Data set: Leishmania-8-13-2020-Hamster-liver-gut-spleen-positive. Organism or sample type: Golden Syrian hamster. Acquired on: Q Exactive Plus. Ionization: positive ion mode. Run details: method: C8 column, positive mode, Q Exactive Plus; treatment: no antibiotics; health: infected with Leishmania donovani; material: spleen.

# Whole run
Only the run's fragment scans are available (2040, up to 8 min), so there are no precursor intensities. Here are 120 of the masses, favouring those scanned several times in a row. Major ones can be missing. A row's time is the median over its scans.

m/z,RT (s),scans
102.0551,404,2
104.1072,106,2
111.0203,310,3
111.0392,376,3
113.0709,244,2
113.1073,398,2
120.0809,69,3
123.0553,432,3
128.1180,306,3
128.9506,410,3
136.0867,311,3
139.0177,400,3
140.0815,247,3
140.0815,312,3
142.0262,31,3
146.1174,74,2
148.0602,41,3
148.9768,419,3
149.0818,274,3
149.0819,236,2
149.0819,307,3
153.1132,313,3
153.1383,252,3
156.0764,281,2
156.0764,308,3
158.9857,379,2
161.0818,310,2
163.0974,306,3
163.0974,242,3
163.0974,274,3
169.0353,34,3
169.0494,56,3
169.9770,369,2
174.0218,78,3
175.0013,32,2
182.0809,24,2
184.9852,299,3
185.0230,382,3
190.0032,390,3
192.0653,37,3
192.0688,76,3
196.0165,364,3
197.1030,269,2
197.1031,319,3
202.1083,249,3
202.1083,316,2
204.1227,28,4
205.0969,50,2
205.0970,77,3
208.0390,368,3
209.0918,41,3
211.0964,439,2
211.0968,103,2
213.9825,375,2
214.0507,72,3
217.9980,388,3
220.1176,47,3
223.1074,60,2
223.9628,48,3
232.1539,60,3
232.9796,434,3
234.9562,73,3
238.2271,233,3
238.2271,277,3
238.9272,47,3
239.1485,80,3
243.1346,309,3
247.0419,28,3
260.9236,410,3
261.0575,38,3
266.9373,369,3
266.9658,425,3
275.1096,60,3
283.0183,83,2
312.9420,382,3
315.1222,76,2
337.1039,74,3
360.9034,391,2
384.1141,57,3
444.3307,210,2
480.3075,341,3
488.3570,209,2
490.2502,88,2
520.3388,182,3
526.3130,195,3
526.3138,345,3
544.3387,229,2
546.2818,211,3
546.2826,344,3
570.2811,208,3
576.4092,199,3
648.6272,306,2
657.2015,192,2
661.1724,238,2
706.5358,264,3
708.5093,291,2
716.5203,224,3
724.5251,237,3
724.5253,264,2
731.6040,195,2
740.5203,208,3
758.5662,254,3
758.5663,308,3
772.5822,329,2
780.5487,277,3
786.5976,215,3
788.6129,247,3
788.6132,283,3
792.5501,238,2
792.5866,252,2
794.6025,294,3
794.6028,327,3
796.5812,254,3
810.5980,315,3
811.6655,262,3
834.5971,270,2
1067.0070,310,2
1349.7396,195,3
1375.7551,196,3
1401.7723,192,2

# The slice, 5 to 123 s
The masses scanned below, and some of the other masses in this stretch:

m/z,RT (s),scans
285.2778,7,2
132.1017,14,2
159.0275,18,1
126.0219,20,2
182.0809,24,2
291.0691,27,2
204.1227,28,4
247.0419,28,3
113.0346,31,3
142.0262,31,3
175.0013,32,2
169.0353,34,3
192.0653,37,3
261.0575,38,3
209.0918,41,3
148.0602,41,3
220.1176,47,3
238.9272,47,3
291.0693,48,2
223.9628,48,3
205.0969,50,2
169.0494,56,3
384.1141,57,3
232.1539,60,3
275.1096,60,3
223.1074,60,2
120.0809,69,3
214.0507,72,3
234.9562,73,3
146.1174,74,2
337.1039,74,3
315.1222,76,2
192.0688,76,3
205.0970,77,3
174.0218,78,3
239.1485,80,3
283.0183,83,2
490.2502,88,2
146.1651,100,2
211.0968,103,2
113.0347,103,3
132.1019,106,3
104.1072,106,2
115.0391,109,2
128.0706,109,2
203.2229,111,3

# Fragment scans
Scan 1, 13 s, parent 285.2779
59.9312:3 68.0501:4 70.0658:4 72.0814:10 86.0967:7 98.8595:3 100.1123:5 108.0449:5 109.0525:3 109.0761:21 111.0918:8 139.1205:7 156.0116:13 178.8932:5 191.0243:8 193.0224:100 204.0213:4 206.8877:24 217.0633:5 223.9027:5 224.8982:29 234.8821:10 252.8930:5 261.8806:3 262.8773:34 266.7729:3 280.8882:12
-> Composition C18H37O2+; not identified further. This scan alone may not settle the call. Some main peaks are unassigned, so the spectrum may be mixed.

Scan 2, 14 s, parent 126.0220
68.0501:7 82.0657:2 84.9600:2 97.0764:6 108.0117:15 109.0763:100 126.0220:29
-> C2H7NO3S, seen as [M+H]+; assigned to Taurine, NCCS(=O)(=O)O. Some main peaks are unassigned, so the spectrum may be mixed.

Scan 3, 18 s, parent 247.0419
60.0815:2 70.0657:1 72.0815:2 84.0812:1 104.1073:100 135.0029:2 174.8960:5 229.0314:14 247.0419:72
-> Composition C7H12NaO8+; not identified further. This scan alone may not settle the call. Some main peaks are unassigned, so the spectrum may be mixed.

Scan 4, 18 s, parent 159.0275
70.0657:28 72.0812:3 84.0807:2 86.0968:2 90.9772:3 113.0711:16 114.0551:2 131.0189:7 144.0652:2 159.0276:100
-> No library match. No confident formula.

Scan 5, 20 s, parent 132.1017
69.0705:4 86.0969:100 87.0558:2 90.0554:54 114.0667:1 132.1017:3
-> Tentatively Leucine, CC(C)CC(N)C(=O)O or a related isomer (C6H13NO2, [M+H]+). Likely class: Carboxylic acids and derivatives.
Assigned peaks: 69.0705 = C5H9+; 86.0969 = C5H12N+; 90.0554 = C3H8NO2+; 132.1017 = C6H14NO2+ precursor

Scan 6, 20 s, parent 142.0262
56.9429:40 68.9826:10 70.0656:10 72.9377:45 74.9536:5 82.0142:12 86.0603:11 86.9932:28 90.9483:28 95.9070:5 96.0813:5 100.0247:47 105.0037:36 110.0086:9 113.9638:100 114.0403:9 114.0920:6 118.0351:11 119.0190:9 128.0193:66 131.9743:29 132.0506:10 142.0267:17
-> Reads as inorganic or metal-containing ion. This scan alone may not settle the call.

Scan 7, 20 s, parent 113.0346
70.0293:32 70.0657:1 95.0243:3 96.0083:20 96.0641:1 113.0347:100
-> [M+H]+ of C4H4N2O2, probably Uracil, O=c1cc[nH]c(=O)[nH]1. Likely class: Diazines.
Candidates for C4H4N2O2 [M+H]+, with the chance of each: Uracil, O=c1cc[nH]c(=O)[nH]1 (0.80); other (0.20)
Assigned peaks: 70.0293 = C3H4NO+; 95.0243 = C4H3N2O+; 96.0083 = C4H2NO2+; 113.0347 = C4H5N2O2+ precursor

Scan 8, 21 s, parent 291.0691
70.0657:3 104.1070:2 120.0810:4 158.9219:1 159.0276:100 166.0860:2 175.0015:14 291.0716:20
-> [M+Na]+ of C10H12N4O5, probably Inosine, O=c1nc[nH]c2c1ncn2C1OC(CO)C(O)C1O. Likely class: Purine nucleosides.
Candidates for C10H12N4O5 [M+Na]+, with the chance of each: Inosine, O=c1nc[nH]c2c1ncn2C1OC(CO)C(O)C1O (0.80); other (0.20)
Assigned peaks: 159.0276 = C5H4N4NaO+; 175.0015 = C7H4NaO4+; 291.0716 = C10H12N4NaO5+ precursor

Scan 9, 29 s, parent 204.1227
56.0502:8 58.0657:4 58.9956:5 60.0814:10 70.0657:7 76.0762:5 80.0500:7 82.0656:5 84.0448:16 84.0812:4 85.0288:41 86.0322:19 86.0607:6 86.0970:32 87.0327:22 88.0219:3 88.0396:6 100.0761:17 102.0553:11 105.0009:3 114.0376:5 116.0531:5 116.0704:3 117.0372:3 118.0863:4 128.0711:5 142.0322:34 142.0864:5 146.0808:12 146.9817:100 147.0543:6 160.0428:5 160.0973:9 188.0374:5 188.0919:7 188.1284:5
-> Best ion formula, uncertain: C9H18NO4+. Some main peaks are unassigned, so the spectrum may be mixed.

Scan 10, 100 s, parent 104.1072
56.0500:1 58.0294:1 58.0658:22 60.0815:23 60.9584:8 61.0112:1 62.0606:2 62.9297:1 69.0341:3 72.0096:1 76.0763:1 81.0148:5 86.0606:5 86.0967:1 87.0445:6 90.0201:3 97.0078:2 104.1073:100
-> Composition C5H14NO+; not identified further. Likely class: Organonitrogen compounds.
Assigned peaks: 56.0500 = C3H6N+; 58.0658 = C3H8N+; 60.0815 = C3H10N+; 62.0606 = C2H8NO+; 104.1073 = C5H14NO+ precursor

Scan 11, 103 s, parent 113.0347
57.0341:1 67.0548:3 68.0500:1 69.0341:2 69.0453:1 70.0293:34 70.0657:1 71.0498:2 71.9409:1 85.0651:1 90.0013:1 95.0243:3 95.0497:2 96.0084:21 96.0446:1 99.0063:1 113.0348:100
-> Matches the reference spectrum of Uracil. Formula C4H4N2O2, ion [M+H]+, structure O=c1cc[nH]c(=O)[nH]1.
Assigned peaks: 69.0453 = C3H5N2+; 70.0293 = C3H4NO+; 95.0243 = C4H3N2O+; 96.0084 = C4H2NO2+; 113.0348 = C4H5N2O2+ precursor

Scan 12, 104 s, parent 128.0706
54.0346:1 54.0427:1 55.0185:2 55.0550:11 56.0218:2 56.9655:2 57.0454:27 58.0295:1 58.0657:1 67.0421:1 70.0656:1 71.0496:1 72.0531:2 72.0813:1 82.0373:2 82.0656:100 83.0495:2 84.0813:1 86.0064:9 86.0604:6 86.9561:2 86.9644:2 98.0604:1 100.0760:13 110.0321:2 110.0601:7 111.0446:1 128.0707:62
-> Composition C6H10NO2+; not identified further.
Assigned peaks: 55.0550 = C4H7+; 82.0656 = C5H8N+; 86.0604 = C4H8NO+; 100.0760 = C5H10NO+; 110.0601 = C6H8NO+; 128.0707 = C6H10NO2+ precursor

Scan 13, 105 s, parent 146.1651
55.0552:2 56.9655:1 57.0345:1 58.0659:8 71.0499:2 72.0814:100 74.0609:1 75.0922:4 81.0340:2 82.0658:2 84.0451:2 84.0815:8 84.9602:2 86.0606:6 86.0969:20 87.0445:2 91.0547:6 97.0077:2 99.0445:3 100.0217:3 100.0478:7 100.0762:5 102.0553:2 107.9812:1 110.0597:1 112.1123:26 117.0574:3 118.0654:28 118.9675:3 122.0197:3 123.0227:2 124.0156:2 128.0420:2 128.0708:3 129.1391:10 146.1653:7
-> C7H19N3, seen as [M+H]+; assigned to spermidine, NCCCCNCCCN. Likely class: Organonitrogen compounds.
Candidates for C7H19N3 [M+H]+, with the chance of each: spermidine, NCCCCNCCCN (0.96); other (0.04)
Assigned peaks: 58.0659 = C3H8N+; 72.0814 = C4H10N+ (*CCCCN); 75.0922 = C3H11N2+; 86.0969 = C5H12N+; 129.1391 = C7H17N2+; 146.1653 = C7H20N3+ precursor

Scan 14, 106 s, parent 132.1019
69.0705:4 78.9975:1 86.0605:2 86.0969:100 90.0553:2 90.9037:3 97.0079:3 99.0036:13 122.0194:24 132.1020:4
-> C6H14NO2+; most likely C6H13NO2 as [M+H]+. No structure assigned. Likely class: Carboxylic acids and derivatives.
Candidates for C6H13NO2 [M+H]+, with the chance of each: Leucine, CC(C)CC(N)C(=O)O (0.15); Isoleucine, CCC(C)C(N)C(=O)O (0.13); Norleucine, CCCCC(N)C(=O)O (0.03); other (0.69)
Assigned peaks: 86.0969 = C5H12N+; 132.1020 = C6H14NO2+ precursor

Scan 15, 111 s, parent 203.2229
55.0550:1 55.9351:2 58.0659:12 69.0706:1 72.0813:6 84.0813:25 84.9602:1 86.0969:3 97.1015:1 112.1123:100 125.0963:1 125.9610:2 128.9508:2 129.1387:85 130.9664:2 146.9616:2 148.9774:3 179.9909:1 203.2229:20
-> [M+H]+ of Spermine (C10H26N4); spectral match. NCCCNCCCCNCCCN.
Assigned peaks: 58.0659 = C3H8N+; 72.0813 = C4H10N+; 84.0813 = C5H10N+; 129.1387 = C7H17N2+ (*CCCCNCCCN); 203.2229 = C10H27N4+ precursor

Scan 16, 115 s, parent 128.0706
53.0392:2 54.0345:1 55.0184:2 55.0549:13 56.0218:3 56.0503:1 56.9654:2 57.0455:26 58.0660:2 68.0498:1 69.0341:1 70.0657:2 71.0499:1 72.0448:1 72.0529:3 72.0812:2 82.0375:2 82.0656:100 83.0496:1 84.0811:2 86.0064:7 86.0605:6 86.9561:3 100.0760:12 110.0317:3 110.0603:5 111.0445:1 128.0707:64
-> Composition C6H10NO2+; not identified further.
Assigned peaks: 55.0549 = C4H7+; 82.0656 = C5H8N+; 86.0605 = C4H8NO+; 100.0760 = C5H10NO+; 110.0603 = C6H8NO+; 128.0707 = C6H10NO2+ precursor

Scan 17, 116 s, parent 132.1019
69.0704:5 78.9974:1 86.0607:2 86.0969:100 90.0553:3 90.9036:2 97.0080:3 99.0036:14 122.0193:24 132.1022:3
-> C6H14NO2+; most likely C6H13NO2 as [M+H]+. No structure assigned.
Candidates for C6H13NO2 [M+H]+, with the chance of each: Leucine, CC(C)CC(N)C(=O)O (0.15); Isoleucine, CCC(C)C(N)C(=O)O (0.13); Norleucine, CCCCC(N)C(=O)O (0.03); other (0.69)
Assigned peaks: 69.0704 = C5H9+; 86.0969 = C5H12N+; 132.1022 = C6H14NO2+ precursor

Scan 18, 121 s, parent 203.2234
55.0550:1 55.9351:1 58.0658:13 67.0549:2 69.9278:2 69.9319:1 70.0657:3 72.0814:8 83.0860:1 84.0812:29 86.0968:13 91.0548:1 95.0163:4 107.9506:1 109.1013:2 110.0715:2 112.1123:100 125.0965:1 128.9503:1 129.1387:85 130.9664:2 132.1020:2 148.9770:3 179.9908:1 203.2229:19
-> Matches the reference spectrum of Spermine. Formula C10H26N4, ion [M+H]+, structure NCCCNCCCCNCCCN. Belongs to Organonitrogen compounds.
Assigned peaks: 58.0658 = C3H8N+; 70.0657 = C4H8N+; 72.0814 = C4H10N+; 84.0812 = C5H10N+; 129.1387 = C7H17N2+ (*CCCCNCCCN); 203.2229 = C10H27N4+ precursor

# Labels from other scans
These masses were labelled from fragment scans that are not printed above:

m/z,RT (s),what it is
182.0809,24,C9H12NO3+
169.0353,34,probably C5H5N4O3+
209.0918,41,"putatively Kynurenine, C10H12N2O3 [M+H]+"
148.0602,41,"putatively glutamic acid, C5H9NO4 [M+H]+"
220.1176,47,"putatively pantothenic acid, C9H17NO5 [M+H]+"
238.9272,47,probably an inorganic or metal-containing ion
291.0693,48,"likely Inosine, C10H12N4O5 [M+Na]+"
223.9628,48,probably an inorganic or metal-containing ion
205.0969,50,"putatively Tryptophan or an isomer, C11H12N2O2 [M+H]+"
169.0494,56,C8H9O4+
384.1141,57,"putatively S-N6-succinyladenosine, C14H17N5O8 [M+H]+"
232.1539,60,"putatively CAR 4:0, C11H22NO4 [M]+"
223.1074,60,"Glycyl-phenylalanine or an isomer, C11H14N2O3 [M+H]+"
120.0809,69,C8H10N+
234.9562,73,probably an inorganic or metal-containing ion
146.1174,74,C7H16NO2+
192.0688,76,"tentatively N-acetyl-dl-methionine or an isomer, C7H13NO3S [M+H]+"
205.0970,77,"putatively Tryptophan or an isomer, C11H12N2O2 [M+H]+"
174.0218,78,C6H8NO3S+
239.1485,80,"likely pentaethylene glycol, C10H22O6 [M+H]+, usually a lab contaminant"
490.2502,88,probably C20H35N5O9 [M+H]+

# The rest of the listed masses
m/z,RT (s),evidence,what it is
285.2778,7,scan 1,probably C18H37O2+ (the spectrum may be mixed)
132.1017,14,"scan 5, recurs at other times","tentatively Leucine or an isomer, C6H13NO2 [M+H]+ (perhaps background, or a peak's tail)"
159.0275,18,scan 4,no label
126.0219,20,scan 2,"likely Taurine, C2H7NO3S [M+H]+ (the spectrum may be mixed)"
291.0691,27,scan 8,"likely Inosine, C10H12N4O5 [M+Na]+"
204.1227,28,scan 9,tentatively C9H18NO4+ (the spectrum may be mixed)
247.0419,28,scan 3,probably C7H12NaO8+ (the spectrum may be mixed)
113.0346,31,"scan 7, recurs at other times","likely Uracil, C4H4N2O2 [M+H]+ (perhaps background, or a peak's tail)"
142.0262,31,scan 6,probably an inorganic or metal-containing ion
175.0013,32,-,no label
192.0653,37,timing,probably [M+H-NH3]+ of the molecule that gives 209.0918 (putatively Kynurenine)
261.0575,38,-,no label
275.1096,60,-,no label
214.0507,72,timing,probably [M+Na]+ of the molecule that gives 192.0688 (tentatively N-acetyl-dl-methionine or an isomer)
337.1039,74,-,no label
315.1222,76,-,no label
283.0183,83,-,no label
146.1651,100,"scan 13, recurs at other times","spermidine, C7H19N3 [M+H]+ (perhaps background, or a peak's tail)"
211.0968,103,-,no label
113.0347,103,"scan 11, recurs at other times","putatively Uracil, C4H4N2O2 [M+H]+ (perhaps background, or a peak's tail)"
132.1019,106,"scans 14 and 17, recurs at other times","probably C6H13NO2 [M+H]+ (perhaps background, or a peak's tail)"
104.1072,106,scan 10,C5H14NO+
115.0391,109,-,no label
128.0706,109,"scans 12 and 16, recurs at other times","C6H10NO2+ (perhaps background, or a peak's tail)"
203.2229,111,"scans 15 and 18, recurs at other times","putatively Spermine, C10H26N4 [M+H]+ (perhaps background, or a peak's tail)"

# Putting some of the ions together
- At 41 s, 2 masses probably come from one molecule, putatively Kynurenine (C10H12N2O3): 209.0918 [M+H]+ and 192.0653 [M+H-NH3]+.
- At 76 s, 2 masses probably come from one molecule, tentatively N-acetyl-dl-methionine or an isomer (C7H13NO3S): 192.0688 [M+H]+ and 214.0507 [M+Na]+.